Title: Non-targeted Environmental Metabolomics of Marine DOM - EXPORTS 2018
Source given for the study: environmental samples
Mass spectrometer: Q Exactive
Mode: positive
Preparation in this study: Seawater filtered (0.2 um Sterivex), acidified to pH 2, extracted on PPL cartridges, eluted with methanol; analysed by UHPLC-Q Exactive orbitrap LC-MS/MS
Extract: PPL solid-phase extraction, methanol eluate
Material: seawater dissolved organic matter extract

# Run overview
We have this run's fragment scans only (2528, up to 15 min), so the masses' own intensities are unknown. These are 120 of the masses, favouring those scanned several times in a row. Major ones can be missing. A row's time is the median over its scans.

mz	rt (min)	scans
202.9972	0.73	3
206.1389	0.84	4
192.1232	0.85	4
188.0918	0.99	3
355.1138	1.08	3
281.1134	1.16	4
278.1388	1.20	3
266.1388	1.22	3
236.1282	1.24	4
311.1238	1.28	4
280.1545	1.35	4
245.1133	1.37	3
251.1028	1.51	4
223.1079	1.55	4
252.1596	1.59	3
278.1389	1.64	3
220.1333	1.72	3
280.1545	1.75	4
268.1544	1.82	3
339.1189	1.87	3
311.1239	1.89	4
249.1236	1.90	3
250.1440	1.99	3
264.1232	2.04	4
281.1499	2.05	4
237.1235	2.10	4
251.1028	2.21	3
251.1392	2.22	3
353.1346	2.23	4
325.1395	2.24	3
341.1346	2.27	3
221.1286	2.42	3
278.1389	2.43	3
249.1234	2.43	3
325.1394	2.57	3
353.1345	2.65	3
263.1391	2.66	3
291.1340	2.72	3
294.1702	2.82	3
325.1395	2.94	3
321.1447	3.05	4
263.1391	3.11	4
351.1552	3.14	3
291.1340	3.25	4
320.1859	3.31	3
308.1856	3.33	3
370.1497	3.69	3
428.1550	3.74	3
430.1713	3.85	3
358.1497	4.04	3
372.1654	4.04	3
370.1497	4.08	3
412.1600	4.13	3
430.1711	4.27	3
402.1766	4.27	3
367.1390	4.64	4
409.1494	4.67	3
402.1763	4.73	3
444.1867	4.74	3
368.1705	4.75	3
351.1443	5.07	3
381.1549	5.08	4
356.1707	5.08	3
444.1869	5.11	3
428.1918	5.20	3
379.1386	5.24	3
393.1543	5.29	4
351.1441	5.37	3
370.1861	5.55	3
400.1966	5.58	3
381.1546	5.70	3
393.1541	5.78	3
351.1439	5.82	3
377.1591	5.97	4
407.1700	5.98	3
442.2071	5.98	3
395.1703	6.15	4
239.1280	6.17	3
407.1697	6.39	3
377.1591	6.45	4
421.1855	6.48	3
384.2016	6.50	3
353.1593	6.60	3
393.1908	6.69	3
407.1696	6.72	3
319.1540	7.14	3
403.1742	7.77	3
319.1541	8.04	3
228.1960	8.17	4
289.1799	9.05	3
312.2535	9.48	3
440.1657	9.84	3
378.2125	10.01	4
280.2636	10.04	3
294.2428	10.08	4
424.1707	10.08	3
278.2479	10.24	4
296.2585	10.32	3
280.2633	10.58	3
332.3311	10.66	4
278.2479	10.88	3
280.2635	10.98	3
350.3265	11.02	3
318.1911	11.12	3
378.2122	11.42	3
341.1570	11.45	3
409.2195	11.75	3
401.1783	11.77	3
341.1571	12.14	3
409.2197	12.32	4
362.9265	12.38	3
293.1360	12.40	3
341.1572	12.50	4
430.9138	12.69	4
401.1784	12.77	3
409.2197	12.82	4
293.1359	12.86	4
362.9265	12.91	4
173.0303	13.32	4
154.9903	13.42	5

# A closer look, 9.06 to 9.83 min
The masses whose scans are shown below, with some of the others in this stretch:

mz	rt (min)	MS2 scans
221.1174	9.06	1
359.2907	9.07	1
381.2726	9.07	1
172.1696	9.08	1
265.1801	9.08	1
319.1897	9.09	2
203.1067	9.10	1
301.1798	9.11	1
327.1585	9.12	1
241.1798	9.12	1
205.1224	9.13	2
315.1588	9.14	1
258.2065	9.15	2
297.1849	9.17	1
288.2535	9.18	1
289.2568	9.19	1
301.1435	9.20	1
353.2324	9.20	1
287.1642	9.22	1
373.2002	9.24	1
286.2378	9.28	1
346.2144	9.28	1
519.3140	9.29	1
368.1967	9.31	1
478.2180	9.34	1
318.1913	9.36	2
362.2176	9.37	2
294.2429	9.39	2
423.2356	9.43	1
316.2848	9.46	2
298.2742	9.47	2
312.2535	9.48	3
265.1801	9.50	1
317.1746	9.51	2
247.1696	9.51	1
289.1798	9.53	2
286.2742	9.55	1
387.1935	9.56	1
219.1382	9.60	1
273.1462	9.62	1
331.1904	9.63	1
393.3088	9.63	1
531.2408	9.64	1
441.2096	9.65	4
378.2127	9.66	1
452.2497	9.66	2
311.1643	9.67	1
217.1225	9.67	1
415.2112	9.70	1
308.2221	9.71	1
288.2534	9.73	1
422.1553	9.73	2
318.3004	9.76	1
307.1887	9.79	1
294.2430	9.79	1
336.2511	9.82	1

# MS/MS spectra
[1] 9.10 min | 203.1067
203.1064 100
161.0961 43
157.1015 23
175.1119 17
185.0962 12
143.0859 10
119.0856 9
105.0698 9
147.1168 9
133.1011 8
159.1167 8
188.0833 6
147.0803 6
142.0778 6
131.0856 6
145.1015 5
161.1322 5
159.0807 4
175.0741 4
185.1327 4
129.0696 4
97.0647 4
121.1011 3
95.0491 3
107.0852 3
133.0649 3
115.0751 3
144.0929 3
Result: Composition C13H15O2+; not identified further.
Peak assignments:
- m/z 95.0491 C6H7O+
- m/z 97.0647 C6H9O+
- m/z 105.0698 C8H9+ (C5H6O2 lost)
- m/z 107.0852 C8H11+ (C5H4O2 lost)
- m/z 115.0751 C6H11O2+ (C7H4 lost)
- m/z 119.0856 C9H11+ (C4H4O2 lost)
- m/z 121.1011 C9H13+ (C4H2O2 lost)
- m/z 129.0696 C10H9+ (C3H6O2 lost)
- m/z 131.0856 C10H11+ (C3H4O2 lost)
- m/z 133.0649 C9H9O+ (C4H6O lost)
- m/z 133.1011 C10H13+ (C3H2O2 lost)
- m/z 142.0778 C11H10+•
- m/z 143.0859 C11H11+ (C2H4O2 lost)
- m/z 145.1015 C11H13+ (C2H2O2 lost)
- m/z 147.0803 C10H11O+ (C3H4O lost)
- m/z 147.1168 C11H15+ (C2O2 lost)
- m/z 157.1015 C12H13+ (CH2O2 lost)
- m/z 159.0807 C11H11O+ (C2H4O lost)
- m/z 159.1167 C12H15+ (CO2 lost)
- m/z 161.0961 C11H13O+ (C2H2O lost)
- m/z 175.1119 C12H15O+ (CO lost)
- m/z 185.0962 C13H13O+ (H2O lost)
- m/z 188.0833 C12H12O2+•
- m/z 203.1064 C13H15O2+ (precursor)

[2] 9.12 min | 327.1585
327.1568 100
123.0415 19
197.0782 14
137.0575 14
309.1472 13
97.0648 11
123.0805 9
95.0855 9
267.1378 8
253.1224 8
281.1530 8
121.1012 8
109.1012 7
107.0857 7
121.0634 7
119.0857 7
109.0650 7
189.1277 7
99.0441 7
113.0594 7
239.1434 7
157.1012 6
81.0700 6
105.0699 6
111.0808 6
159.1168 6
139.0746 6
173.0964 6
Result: Mass differences fit H2O to 309.1472, CH2O2 to 281.1530, C2H4O2 to 267.1378. Low-mass fragments fit 159.1168 C12H15+, 157.1012 C12H13+, 121.1012 C9H13+, 119.0857 C9H11+, 113.0594 C6H9O2+, 111.0808 C7H11O+, 109.1012 C8H13+, 109.0650 C7H9O+, 107.0857 C8H11+, 105.0699 C8H9+, 99.0441 C5H7O2+, 97.0648 C6H9O+, 95.0855 C7H11+, 81.0700 C6H9+.

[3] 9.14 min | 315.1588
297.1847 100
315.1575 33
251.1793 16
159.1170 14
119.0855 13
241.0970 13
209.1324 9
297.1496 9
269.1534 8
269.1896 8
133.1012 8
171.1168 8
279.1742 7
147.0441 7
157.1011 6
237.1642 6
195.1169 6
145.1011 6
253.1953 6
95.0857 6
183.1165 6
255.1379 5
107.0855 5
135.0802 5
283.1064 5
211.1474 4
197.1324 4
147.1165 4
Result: Composition C19H23O4+; not identified further.

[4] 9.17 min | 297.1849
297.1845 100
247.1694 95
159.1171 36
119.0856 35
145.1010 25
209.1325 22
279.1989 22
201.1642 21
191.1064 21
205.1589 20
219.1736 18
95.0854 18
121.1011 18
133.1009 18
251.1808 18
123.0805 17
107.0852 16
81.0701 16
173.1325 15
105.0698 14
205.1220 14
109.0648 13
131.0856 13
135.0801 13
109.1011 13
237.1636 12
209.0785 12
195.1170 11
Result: Composition C20H25O2+; not identified further.
Peak assignments:
- m/z 81.0701 C6H9+
- m/z 95.0854 C7H11+
- m/z 105.0698 C8H9+
- m/z 107.0852 C8H11+
- m/z 109.0648 C7H9O+
- m/z 109.1011 C8H13+
- m/z 119.0856 C9H11+
- m/z 121.1011 C9H13+
- m/z 131.0856 C10H11+
- m/z 133.1009 C10H13+
- m/z 135.0801 C9H11O+
- m/z 145.1010 C11H13+
- m/z 159.1171 C12H15+
- m/z 173.1325 C13H17+
- m/z 191.1064 C12H15O2+
- m/z 195.1170 C15H15+
- m/z 201.1642 C15H21+ (C5H4O2 lost)
- m/z 205.1220 C13H17O2+ (C7H8 lost)
- m/z 205.1589 C14H21O+ (C6H4O lost)
- m/z 209.1325 C16H17+ (C4H8O2 lost)
- m/z 237.1636 C18H21+ (C2H4O2 lost)
- m/z 247.1694 C16H23O2+ (C4H2 lost)
- m/z 297.1845 C20H25O2+ (precursor)

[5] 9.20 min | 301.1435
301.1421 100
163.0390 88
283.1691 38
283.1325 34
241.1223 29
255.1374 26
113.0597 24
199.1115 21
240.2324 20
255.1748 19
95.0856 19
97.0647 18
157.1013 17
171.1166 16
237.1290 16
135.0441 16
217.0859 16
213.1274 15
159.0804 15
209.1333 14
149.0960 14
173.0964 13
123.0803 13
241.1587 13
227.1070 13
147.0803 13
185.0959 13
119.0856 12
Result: Composition C18H21O4+; not identified further.
Peak assignments:
- m/z 95.0856 C7H11+
- m/z 97.0647 C6H9O+
- m/z 113.0597 C6H9O2+
- m/z 119.0856 C9H11+
- m/z 135.0441 C8H7O2+
- m/z 147.0803 C10H11O+
- m/z 149.0960 C10H13O+
- m/z 157.1013 C12H13+
- m/z 159.0804 C11H11O+
- m/z 163.0390 C9H7O3+
- m/z 171.1166 C13H15+
- m/z 173.0964 C12H13O+
- m/z 185.0959 C13H13O+
- m/z 199.1115 C14H15O+
- m/z 209.1333 C16H17+ (C2H4O4 lost)
- m/z 213.1274 C15H17O+ (C3H4O3 lost)
- m/z 217.0859 C13H13O3+ (C5H8O lost)
- m/z 227.1070 C15H15O2+ (C3H6O2 lost)
- m/z 241.1223 C16H17O2+ (C2H4O2 lost)
- m/z 255.1374 C17H19O2+ (CH2O2 lost)
- m/z 283.1325 C18H19O3+ (H2O lost)
- m/z 301.1421 C18H21O4+ (precursor)

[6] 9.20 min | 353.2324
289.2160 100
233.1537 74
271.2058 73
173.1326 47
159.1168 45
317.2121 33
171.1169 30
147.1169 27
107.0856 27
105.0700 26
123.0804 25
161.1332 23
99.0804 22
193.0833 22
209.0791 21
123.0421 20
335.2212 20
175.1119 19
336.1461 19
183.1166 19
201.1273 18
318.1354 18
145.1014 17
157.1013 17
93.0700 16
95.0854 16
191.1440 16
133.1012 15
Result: Composition C20H33O5+; not identified further.
Peak assignments:
- m/z 93.0700 C7H9+
- m/z 95.0854 C7H11+
- m/z 99.0804 C6H11O+
- m/z 105.0700 C8H9+
- m/z 107.0856 C8H11+
- m/z 133.1012 C10H13+
- m/z 145.1014 C11H13+
- m/z 147.1169 C11H15+
- m/z 157.1013 C12H13+
- m/z 159.1168 C12H15+
- m/z 161.1332 C12H17+
- m/z 171.1169 C13H15+
- m/z 173.1326 C13H17+
- m/z 175.1119 C12H15O+
- m/z 183.1166 C14H15+
- m/z 191.1440 C13H19O+
- m/z 233.1537 C15H21O2+
- m/z 271.2058 C19H27O+
- m/z 289.2160 C19H29O2+ (CH2O2 + H2O lost)
- m/z 317.2121 C20H29O3+ (2 H2O lost)
- m/z 335.2212 C20H31O4+ (H2O lost)

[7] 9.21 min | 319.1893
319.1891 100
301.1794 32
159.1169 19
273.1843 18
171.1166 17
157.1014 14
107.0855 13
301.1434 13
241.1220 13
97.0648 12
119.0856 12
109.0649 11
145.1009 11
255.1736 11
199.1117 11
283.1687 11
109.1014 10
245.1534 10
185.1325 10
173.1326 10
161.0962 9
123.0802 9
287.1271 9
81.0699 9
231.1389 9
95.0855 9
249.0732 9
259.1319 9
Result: Composition C19H27O4+; not identified further.
Peak assignments:
- m/z 81.0699 C6H9+
- m/z 95.0855 C7H11+
- m/z 97.0648 C6H9O+
- m/z 107.0855 C8H11+
- m/z 109.0649 C7H9O+
- m/z 109.1014 C8H13+
- m/z 119.0856 C9H11+
- m/z 145.1009 C11H13+
- m/z 157.1014 C12H13+
- m/z 159.1169 C12H15+
- m/z 161.0962 C11H13O+
- m/z 171.1166 C13H15+
- m/z 173.1326 C13H17+
- m/z 185.1325 C14H17+
- m/z 199.1117 C14H15O+
- m/z 231.1389 C15H19O2+ (C4H8O2 lost)
- m/z 241.1220 C16H17O2+
- m/z 245.1534 C16H21O2+ (C3H6O2 lost)
- m/z 255.1736 C18H23O+ (CH2O2 + H2O lost)
- m/z 273.1843 C18H25O2+ (CH2O2 lost)
- m/z 283.1687 C19H23O2+ (2 H2O lost)
- m/z 301.1794 C19H25O3+ (H2O lost)
- m/z 319.1891 C19H27O4+ (precursor)

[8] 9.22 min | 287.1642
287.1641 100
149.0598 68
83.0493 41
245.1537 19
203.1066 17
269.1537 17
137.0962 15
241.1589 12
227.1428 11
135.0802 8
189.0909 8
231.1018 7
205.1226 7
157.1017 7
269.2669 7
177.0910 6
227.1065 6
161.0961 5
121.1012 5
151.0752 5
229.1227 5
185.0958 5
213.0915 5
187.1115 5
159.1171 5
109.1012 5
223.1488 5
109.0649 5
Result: Composition C18H23O3+; not identified further.
Peak assignments:
- m/z 83.0493 C5H7O+
- m/z 109.0649 C7H9O+
- m/z 109.1012 C8H13+
- m/z 121.1012 C9H13+
- m/z 135.0802 C9H11O+
- m/z 137.0962 C9H13O+
- m/z 149.0598 C9H9O2+
- m/z 151.0752 C9H11O2+
- m/z 157.1017 C12H13+
- m/z 159.1171 C12H15+
- m/z 161.0961 C11H13O+
- m/z 177.0910 C11H13O2+
- m/z 185.0958 C13H13O+
- m/z 187.1115 C13H15O+
- m/z 189.0909 C12H13O2+ (C6H10O lost)
- m/z 203.1066 C13H15O2+ (C5H8O lost)
- m/z 205.1226 C13H17O2+ (C5H6O lost)
- m/z 213.0915 C14H13O2+ (C4H10O lost)
- m/z 223.1488 C17H19+ (CH2O2 + H2O lost)
- m/z 227.1065 C15H15O2+ (C3H8O lost)
- m/z 227.1428 C16H19O+ (C2H4O2 lost)
- m/z 229.1227 C15H17O2+ (C3H6O lost)
- m/z 231.1018 C14H15O3+ (C4H8 lost)
- m/z 241.1589 C17H21O+ (CH2O2 lost)
- m/z 245.1537 C16H21O2+ (C2H2O lost)
- m/z 269.1537 C18H21O2+ (H2O lost)
- m/z 287.1641 C18H23O3+ (precursor)

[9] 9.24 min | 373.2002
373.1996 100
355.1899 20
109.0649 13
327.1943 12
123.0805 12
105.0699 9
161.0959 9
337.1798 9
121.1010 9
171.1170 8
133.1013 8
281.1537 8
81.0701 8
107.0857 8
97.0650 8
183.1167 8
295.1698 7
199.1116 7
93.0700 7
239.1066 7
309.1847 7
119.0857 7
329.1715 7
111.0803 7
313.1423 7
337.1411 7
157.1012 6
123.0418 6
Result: Ion formula probably C22H29O5+.
Peak assignments:
- m/z 81.0701 C6H9+
- m/z 93.0700 C7H9+
- m/z 97.0650 C6H9O+
- m/z 105.0699 C8H9+
- m/z 107.0857 C8H11+
- m/z 109.0649 C7H9O+
- m/z 111.0803 C7H11O+
- m/z 119.0857 C9H11+
- m/z 121.1010 C9H13+
- m/z 133.1013 C10H13+
- m/z 157.1012 C12H13+
- m/z 161.0959 C11H13O+
- m/z 171.1170 C13H15+
- m/z 183.1167 C14H15+
- m/z 199.1116 C14H15O+
- m/z 239.1066 C16H15O2+
- m/z 281.1537 C19H21O2+ (C3H8O3 lost)
- m/z 295.1698 C20H23O2+ (C2H6O3 lost)
- m/z 309.1847 C21H25O2+ (CH2O2 + H2O lost)
- m/z 327.1943 C21H27O3+ (CH2O2 lost)
- m/z 337.1798 C22H25O3+ (2 H2O lost)
- m/z 355.1899 C22H27O4+ (H2O lost)
- m/z 373.1996 C22H29O5+ (precursor)

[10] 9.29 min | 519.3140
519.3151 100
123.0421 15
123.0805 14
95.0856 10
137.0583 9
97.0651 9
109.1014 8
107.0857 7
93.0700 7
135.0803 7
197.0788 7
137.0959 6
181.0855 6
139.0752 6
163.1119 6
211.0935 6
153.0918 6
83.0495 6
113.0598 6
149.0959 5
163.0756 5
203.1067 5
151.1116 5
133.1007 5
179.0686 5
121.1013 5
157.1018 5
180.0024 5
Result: Low-mass fragments fit 163.1119 C11H15O+, 157.1018 C12H13+, 151.1116 C10H15O+, 149.0959 C10H13O+, 137.0959 C9H13O+, 135.0803 C9H11O+, 133.1007 C10H13+, 121.1013 C9H13+, 113.0598 C6H9O2+, 109.1014 C8H13+, 107.0857 C8H11+, 97.0651 C6H9O+, 95.0856 C7H11+, 93.0700 C7H9+, 83.0495 C5H7O+.

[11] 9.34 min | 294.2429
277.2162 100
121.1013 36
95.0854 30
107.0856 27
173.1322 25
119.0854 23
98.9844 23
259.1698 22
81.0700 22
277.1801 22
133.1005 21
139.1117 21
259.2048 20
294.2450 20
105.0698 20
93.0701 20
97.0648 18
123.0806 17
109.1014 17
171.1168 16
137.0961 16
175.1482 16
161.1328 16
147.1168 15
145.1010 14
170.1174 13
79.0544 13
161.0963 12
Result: Ion C18H32NO2+, likely [M+NH4]+ of C18H28O2; structure open.
Peak assignments:
- m/z 79.0544 C6H7+
- m/z 81.0700 C6H9+
- m/z 93.0701 C7H9+
- m/z 95.0854 C7H11+
- m/z 97.0648 C6H9O+
- m/z 105.0698 C8H9+
- m/z 107.0856 C8H11+
- m/z 109.1014 C8H13+
- m/z 119.0854 C9H11+
- m/z 121.1013 C9H13+
- m/z 133.1005 C10H13+
- m/z 137.0961 C9H13O+
- m/z 139.1117 C9H15O+
- m/z 145.1010 C11H13+
- m/z 147.1168 C11H15+
- m/z 161.0963 C11H13O+
- m/z 161.1328 C12H17+
- m/z 170.1174 C9H16NO2+
- m/z 175.1482 C13H19+
- m/z 259.2048 C18H27O+ (H2O + NH3 lost)
- m/z 277.2162 C18H29O2+ (NH3 lost)
- m/z 294.2450 C18H32NO2+ (precursor)

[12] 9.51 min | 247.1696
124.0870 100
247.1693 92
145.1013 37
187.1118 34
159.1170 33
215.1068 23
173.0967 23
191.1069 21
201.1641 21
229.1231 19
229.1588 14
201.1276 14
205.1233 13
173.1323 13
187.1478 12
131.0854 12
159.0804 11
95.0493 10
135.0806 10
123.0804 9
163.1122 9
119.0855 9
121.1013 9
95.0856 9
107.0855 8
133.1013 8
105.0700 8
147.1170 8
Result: Composition C16H23O2+; not identified further.
Peak assignments:
- m/z 95.0493 C6H7O+
- m/z 95.0856 C7H11+
- m/z 105.0700 C8H9+
- m/z 107.0855 C8H11+
- m/z 119.0855 C9H11+
- m/z 121.1013 C9H13+
- m/z 131.0854 C10H11+
- m/z 133.1013 C10H13+
- m/z 135.0806 C9H11O+
- m/z 145.1013 C11H13+
- m/z 147.1170 C11H15+
- m/z 159.0804 C11H11O+ (C5H12O lost)
- m/z 159.1170 C12H15+ (C4H8O2 lost)
- m/z 163.1122 C11H15O+ (C5H8O lost)
- m/z 173.0967 C12H13O+ (C4H10O lost)
- m/z 173.1323 C13H17+ (C3H6O2 lost)
- m/z 187.1118 C13H15O+ (C3H8O lost)
- m/z 187.1478 C14H19+ (C2H4O2 lost)
- m/z 191.1069 C12H15O2+ (C4H8 lost)
- m/z 201.1276 C14H17O+ (C2H6O lost)
- m/z 201.1641 C15H21+ (CH2O2 lost)
- m/z 205.1233 C13H17O2+ (C3H6 lost)
- m/z 229.1588 C16H21O+ (H2O lost)
- m/z 247.1693 C16H23O2+ (precursor)

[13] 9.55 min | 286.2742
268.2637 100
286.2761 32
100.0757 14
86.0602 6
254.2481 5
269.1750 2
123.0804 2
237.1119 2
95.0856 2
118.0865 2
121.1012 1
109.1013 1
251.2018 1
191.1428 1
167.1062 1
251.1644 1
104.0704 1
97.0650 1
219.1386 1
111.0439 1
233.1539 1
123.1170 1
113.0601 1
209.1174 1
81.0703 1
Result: Ion C17H36NO2+, likely [M+H]+ of C17H35NO2; structure open.
Peak assignments:
- m/z 86.0602 C4H8NO+
- m/z 100.0757 C5H10NO+
- m/z 254.2481 C16H32NO+ (CH4O lost)
- m/z 268.2637 C17H34NO+ (H2O lost)
- m/z 286.2761 C17H36NO2+ (precursor)

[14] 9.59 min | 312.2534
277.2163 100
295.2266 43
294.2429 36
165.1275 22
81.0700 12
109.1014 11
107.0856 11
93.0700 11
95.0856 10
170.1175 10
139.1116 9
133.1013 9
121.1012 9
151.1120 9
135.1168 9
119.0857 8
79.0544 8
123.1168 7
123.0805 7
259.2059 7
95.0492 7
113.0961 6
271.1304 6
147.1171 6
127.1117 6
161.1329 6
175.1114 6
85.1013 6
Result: Composition C18H34NO3+; not identified further.
Peak assignments:
- m/z 79.0544 C6H7+
- m/z 81.0700 C6H9+
- m/z 85.1013 C6H13+
- m/z 93.0700 C7H9+
- m/z 95.0492 C6H7O+
- m/z 95.0856 C7H11+
- m/z 107.0856 C8H11+
- m/z 109.1014 C8H13+
- m/z 113.0961 C7H13O+
- m/z 119.0857 C9H11+
- m/z 121.1012 C9H13+
- m/z 123.1168 C9H15+
- m/z 127.1117 C8H15O+
- m/z 133.1013 C10H13+
- m/z 135.1168 C10H15+
- m/z 139.1116 C9H15O+
- m/z 147.1171 C11H15+
- m/z 151.1120 C10H15O+
- m/z 161.1329 C12H17+
- m/z 165.1275 C11H17O+
- m/z 170.1175 C9H16NO2+
- m/z 259.2059 C18H27O+ (2 H2O + NH3 lost)
- m/z 277.2163 C18H29O2+ (H2O + NH3 lost)
- m/z 294.2429 C18H32NO2+ (H2O lost)
- m/z 295.2266 C18H31O3+ (NH3 lost)

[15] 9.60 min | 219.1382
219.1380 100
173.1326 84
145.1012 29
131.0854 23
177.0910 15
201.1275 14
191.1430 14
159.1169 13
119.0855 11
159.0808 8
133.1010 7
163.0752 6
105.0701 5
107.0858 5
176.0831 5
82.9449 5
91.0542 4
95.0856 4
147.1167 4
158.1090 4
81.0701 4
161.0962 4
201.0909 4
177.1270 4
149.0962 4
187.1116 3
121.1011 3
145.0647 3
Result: Composition C14H19O2+; not identified further.
Peak assignments:
- m/z 81.0701 C6H9+
- m/z 91.0542 C7H7+
- m/z 95.0856 C7H11+
- m/z 105.0701 C8H9+
- m/z 107.0858 C8H11+
- m/z 119.0855 C9H11+
- m/z 121.1011 C9H13+ (C5H6O2 lost)
- m/z 131.0854 C10H11+ (C4H8O2 lost)
- m/z 133.1010 C10H13+ (C4H6O2 lost)
- m/z 145.0647 C10H9O+ (C4H10O lost)
- m/z 145.1012 C11H13+ (C3H6O2 lost)
- m/z 147.1167 C11H15+ (C3H4O2 lost)
- m/z 149.0962 C10H13O+ (C4H6O lost)
- m/z 159.0808 C11H11O+ (C3H8O lost)
- m/z 159.1169 C12H15+ (C2H4O2 lost)
- m/z 161.0962 C11H13O+ (C3H6O lost)
- m/z 163.0752 C10H11O2+ (C4H8 lost)
- m/z 173.1326 C13H17+ (CH2O2 lost)
- m/z 177.0910 C11H13O2+ (C3H6 lost)
- m/z 177.1270 C12H17O+ (C2H2O lost)
- m/z 187.1116 C13H15O+ (CH4O lost)
- m/z 191.1430 C13H19O+ (CO lost)
- m/z 201.1275 C14H17O+ (H2O lost)
- m/z 219.1380 C14H19O2+ (precursor)

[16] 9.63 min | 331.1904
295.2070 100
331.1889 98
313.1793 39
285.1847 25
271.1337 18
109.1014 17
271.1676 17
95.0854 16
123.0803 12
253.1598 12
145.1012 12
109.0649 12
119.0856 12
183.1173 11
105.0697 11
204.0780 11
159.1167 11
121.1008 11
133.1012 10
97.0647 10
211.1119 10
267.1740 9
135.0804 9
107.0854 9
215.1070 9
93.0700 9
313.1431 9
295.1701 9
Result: Composition C20H27O4+; not identified further.
Peak assignments:
- m/z 93.0700 C7H9+
- m/z 95.0854 C7H11+
- m/z 97.0647 C6H9O+
- m/z 105.0697 C8H9+
- m/z 107.0854 C8H11+
- m/z 109.0649 C7H9O+
- m/z 109.1014 C8H13+
- m/z 119.0856 C9H11+
- m/z 121.1008 C9H13+
- m/z 133.1012 C10H13+
- m/z 135.0804 C9H11O+
- m/z 145.1012 C11H13+
- m/z 159.1167 C12H15+
- m/z 183.1173 C14H15+
- m/z 204.0780 C12H12O3+•
- m/z 211.1119 C15H15O+
- m/z 215.1070 C14H15O2+
- m/z 267.1740 C19H23O+ (CH2O2 + H2O lost)
- m/z 271.1337 C17H19O3+ (C3H8O lost)
- m/z 285.1847 C19H25O2+ (CH2O2 lost)
- m/z 295.1701 C20H23O2+ (2 H2O lost)
- m/z 313.1793 C20H25O3+ (H2O lost)
- m/z 331.1889 C20H27O4+ (precursor)

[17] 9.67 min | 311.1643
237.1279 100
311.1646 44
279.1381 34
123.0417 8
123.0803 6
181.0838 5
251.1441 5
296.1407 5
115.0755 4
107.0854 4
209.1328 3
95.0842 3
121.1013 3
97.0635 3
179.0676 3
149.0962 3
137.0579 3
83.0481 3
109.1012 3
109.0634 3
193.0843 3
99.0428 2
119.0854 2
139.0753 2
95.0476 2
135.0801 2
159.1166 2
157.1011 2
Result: Composition C20H23O3+; not identified further.
Peak assignments:
- m/z 107.0854 C8H11+
- m/z 115.0755 C6H11O2+
- m/z 237.1279 C17H17O+ (C3H6O2 lost)
- m/z 251.1441 C18H19O+ (C2H4O2 lost)
- m/z 279.1381 C19H19O2+ (CH4O lost)
- m/z 311.1646 C20H23O3+ (precursor)

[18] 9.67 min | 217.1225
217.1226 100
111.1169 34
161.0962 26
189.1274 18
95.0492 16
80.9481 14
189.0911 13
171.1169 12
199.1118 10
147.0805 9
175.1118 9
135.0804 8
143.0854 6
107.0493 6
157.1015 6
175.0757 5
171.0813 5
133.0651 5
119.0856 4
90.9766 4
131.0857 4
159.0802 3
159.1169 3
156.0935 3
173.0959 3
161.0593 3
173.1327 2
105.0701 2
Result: Composition C14H17O2+; not identified further.
Peak assignments:
- m/z 95.0492 C6H7O+
- m/z 105.0701 C8H9+
- m/z 107.0493 C7H7O+
- m/z 119.0856 C9H11+ (C5H6O2 lost)
- m/z 131.0857 C10H11+ (C4H6O2 lost)
- m/z 133.0651 C9H9O+ (C5H8O lost)
- m/z 135.0804 C9H11O+ (C5H6O lost)
- m/z 143.0854 C11H11+ (C3H6O2 lost)
- m/z 147.0805 C10H11O+ (C4H6O lost)
- m/z 157.1015 C12H13+ (C2H4O2 lost)
- m/z 159.0802 C11H11O+ (C3H6O lost)
- m/z 159.1169 C12H15+ (C2H2O2 lost)
- m/z 161.0593 C10H9O2+ (C4H8 lost)
- m/z 161.0962 C11H13O+ (C3H4O lost)
- m/z 171.0813 C12H11O+ (C2H6O lost)
- m/z 171.1169 C13H15+ (CH2O2 lost)
- m/z 173.0959 C12H13O+ (C2H4O lost)
- m/z 173.1327 C13H17+ (CO2 lost)
- m/z 175.0757 C11H11O2+ (C3H6 lost)
- m/z 175.1118 C12H15O+ (C2H2O lost)
- m/z 189.0911 C12H13O2+ (C2H4 lost)
- m/z 189.1274 C13H17O+ (CO lost)
- m/z 199.1118 C14H15O+ (H2O lost)
- m/z 217.1226 C14H17O2+ (precursor)

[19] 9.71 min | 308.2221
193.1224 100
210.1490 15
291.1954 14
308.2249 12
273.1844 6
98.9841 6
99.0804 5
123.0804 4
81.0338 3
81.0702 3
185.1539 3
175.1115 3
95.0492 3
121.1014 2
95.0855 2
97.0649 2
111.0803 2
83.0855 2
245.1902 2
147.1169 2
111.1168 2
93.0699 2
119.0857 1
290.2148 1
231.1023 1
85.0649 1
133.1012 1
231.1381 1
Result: Composition C18H30NO3+; not identified further.
Peak assignments:
- m/z 99.0804 C6H11O+
- m/z 193.1224 C12H17O2+
- m/z 210.1490 C12H20NO2+ (C6H10O lost)
- m/z 273.1844 C18H25O2+ (H2O + NH3 lost)
- m/z 291.1954 C18H27O3+ (NH3 lost)
- m/z 308.2249 C18H30NO3+ (precursor)

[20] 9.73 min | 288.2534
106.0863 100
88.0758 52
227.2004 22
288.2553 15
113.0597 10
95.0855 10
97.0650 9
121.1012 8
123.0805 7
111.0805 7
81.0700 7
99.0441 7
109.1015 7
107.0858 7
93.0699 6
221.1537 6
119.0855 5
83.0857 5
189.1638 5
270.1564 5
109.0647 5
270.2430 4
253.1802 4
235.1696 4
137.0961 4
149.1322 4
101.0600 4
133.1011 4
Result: Composition C16H34NO3+; not identified further.
Peak assignments:
- m/z 81.0700 C6H9+
- m/z 83.0857 C6H11+
- m/z 88.0758 C4H10NO+
- m/z 93.0699 C7H9+
- m/z 95.0855 C7H11+
- m/z 97.0650 C6H9O+
- m/z 99.0441 C5H7O2+
- m/z 106.0863 C4H12NO2+
- m/z 107.0858 C8H11+
- m/z 109.0647 C7H9O+
- m/z 109.1015 C8H13+
- m/z 111.0805 C7H11O+
- m/z 113.0597 C6H9O2+
- m/z 119.0855 C9H11+
- m/z 121.1012 C9H13+
- m/z 189.1638 C14H21+
- m/z 227.2004 C14H27O2+ (C2H7NO lost)
- m/z 270.2430 C16H32NO2+ (H2O lost)
- m/z 288.2553 C16H34NO3+ (precursor)

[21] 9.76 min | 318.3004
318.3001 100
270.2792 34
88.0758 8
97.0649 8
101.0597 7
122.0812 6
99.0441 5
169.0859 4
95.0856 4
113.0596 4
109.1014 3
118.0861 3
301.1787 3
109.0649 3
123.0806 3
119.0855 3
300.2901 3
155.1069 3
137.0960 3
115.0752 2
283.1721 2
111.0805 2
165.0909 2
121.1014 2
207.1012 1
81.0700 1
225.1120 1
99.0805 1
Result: Composition C18H40NO3+; not identified further.
Peak assignments:
- m/z 81.0700 C6H9+
- m/z 88.0758 C4H10NO+
- m/z 95.0856 C7H11+
- m/z 97.0649 C6H9O+
- m/z 99.0441 C5H7O2+
- m/z 101.0597 C5H9O2+
- m/z 109.0649 C7H9O+
- m/z 109.1014 C8H13+
- m/z 111.0805 C7H11O+
- m/z 113.0596 C6H9O2+
- m/z 115.0752 C6H11O2+
- m/z 118.0861 C5H12NO2+
- m/z 119.0855 C9H11+
- m/z 121.1014 C9H13+
- m/z 122.0812 C4H12NO3+
- m/z 137.0960 C9H13O+
- m/z 155.1069 C9H15O2+
- m/z 270.2792 C17H36NO+ (CH4O2 lost)
- m/z 300.2901 C18H38NO2+ (H2O lost)
- m/z 318.3001 C18H40NO3+ (precursor)

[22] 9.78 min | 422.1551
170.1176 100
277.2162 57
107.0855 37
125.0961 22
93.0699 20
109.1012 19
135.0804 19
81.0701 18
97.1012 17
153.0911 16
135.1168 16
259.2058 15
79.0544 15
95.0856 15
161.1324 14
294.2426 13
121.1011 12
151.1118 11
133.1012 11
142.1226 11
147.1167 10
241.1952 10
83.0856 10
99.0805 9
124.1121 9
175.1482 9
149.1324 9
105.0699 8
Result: Low-mass fragments fit 170.1176 C9H16NO2+, 161.1324 C12H17+, 151.1118 C10H15O+, 149.1324 C11H17+, 147.1167 C11H15+, 142.1226 C8H16NO+, 135.1168 C10H15+, 135.0804 C9H11O+, 133.1012 C10H13+, 125.0961 C8H13O+, 124.1121 C8H14N+, 121.1011 C9H13+, 109.1012 C8H13+, 107.0855 C8H11+, 105.0699 C8H9+, 99.0805 C6H11O+, 97.1012 C7H13+, 95.0856 C7H11+, 93.0699 C7H9+, 83.0856 C6H11+, 81.0701 C6H9+, 79.0544 C6H7+. Ranked ion formulas (unconfirmed): C21H29NO4PS+ 0.10.

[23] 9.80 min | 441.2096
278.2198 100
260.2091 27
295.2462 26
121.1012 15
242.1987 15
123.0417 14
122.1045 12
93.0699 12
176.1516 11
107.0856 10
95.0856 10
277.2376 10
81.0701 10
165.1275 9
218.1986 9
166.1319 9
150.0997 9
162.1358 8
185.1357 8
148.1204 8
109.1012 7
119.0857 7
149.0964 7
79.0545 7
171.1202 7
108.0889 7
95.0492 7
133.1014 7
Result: Composition C20H34NaO9+; not identified further. A better scan would help confirm this.

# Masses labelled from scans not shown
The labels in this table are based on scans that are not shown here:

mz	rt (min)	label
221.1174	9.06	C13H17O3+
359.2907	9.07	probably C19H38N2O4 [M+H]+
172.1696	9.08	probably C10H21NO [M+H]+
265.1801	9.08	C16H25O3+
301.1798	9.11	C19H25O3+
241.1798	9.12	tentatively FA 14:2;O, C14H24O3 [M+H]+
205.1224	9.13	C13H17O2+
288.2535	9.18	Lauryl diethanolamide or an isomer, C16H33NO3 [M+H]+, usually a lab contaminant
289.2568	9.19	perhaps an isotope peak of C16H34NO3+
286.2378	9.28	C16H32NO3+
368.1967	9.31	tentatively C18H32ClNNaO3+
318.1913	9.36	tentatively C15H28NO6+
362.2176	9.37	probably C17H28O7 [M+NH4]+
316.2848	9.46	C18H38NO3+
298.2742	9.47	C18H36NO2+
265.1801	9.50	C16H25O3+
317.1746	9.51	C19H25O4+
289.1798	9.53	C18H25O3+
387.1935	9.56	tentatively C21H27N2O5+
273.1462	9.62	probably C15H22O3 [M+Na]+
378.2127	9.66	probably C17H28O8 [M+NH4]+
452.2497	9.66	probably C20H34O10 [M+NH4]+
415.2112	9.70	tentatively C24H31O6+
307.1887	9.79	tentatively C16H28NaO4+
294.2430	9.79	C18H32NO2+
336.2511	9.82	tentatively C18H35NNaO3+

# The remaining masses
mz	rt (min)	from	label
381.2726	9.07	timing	probably [M+Na]+ of the molecule that gives 359.2907 (C19H38N2O4)
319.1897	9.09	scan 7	C19H27O4+
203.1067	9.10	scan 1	C13H15O2+
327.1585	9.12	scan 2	no label
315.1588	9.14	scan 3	probably C19H23O4+
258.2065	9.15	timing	probably [M+NH4]+ of the molecule that gives 241.1798 (tentatively FA 14:2;O)
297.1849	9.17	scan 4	C20H25O2+
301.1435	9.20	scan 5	C18H21O4+
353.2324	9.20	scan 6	C20H33O5+
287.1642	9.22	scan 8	C18H23O3+
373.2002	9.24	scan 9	tentatively C22H29O5+
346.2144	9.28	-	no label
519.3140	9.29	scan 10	no label
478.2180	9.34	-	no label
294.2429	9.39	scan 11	probably C18H28O2 [M+NH4]+
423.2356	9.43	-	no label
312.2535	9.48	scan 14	C18H34NO3+
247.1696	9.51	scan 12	C16H23O2+
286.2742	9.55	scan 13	probably C17H35NO2 [M+H]+
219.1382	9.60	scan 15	C14H19O2+
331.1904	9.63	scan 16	C20H27O4+
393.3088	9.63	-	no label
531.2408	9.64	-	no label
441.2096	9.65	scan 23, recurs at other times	probably C20H34NaO9+ (perhaps background, or a peak's tail)
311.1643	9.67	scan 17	C20H23O3+
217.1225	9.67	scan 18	C14H17O2+
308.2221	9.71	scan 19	C18H30NO3+
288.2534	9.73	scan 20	C16H34NO3+
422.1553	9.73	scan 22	no label
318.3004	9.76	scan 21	C18H40NO3+

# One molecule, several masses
- At 9.07 min, 2 masses probably come from one molecule, C19H38N2O4: 359.2907 [M+H]+ and 381.2726 [M+Na]+.
- At 9.12 min, 2 masses probably come from one molecule, tentatively FA 14:2;O (C14H24O3): 241.1798 [M+H]+ and 258.2065 [M+NH4]+.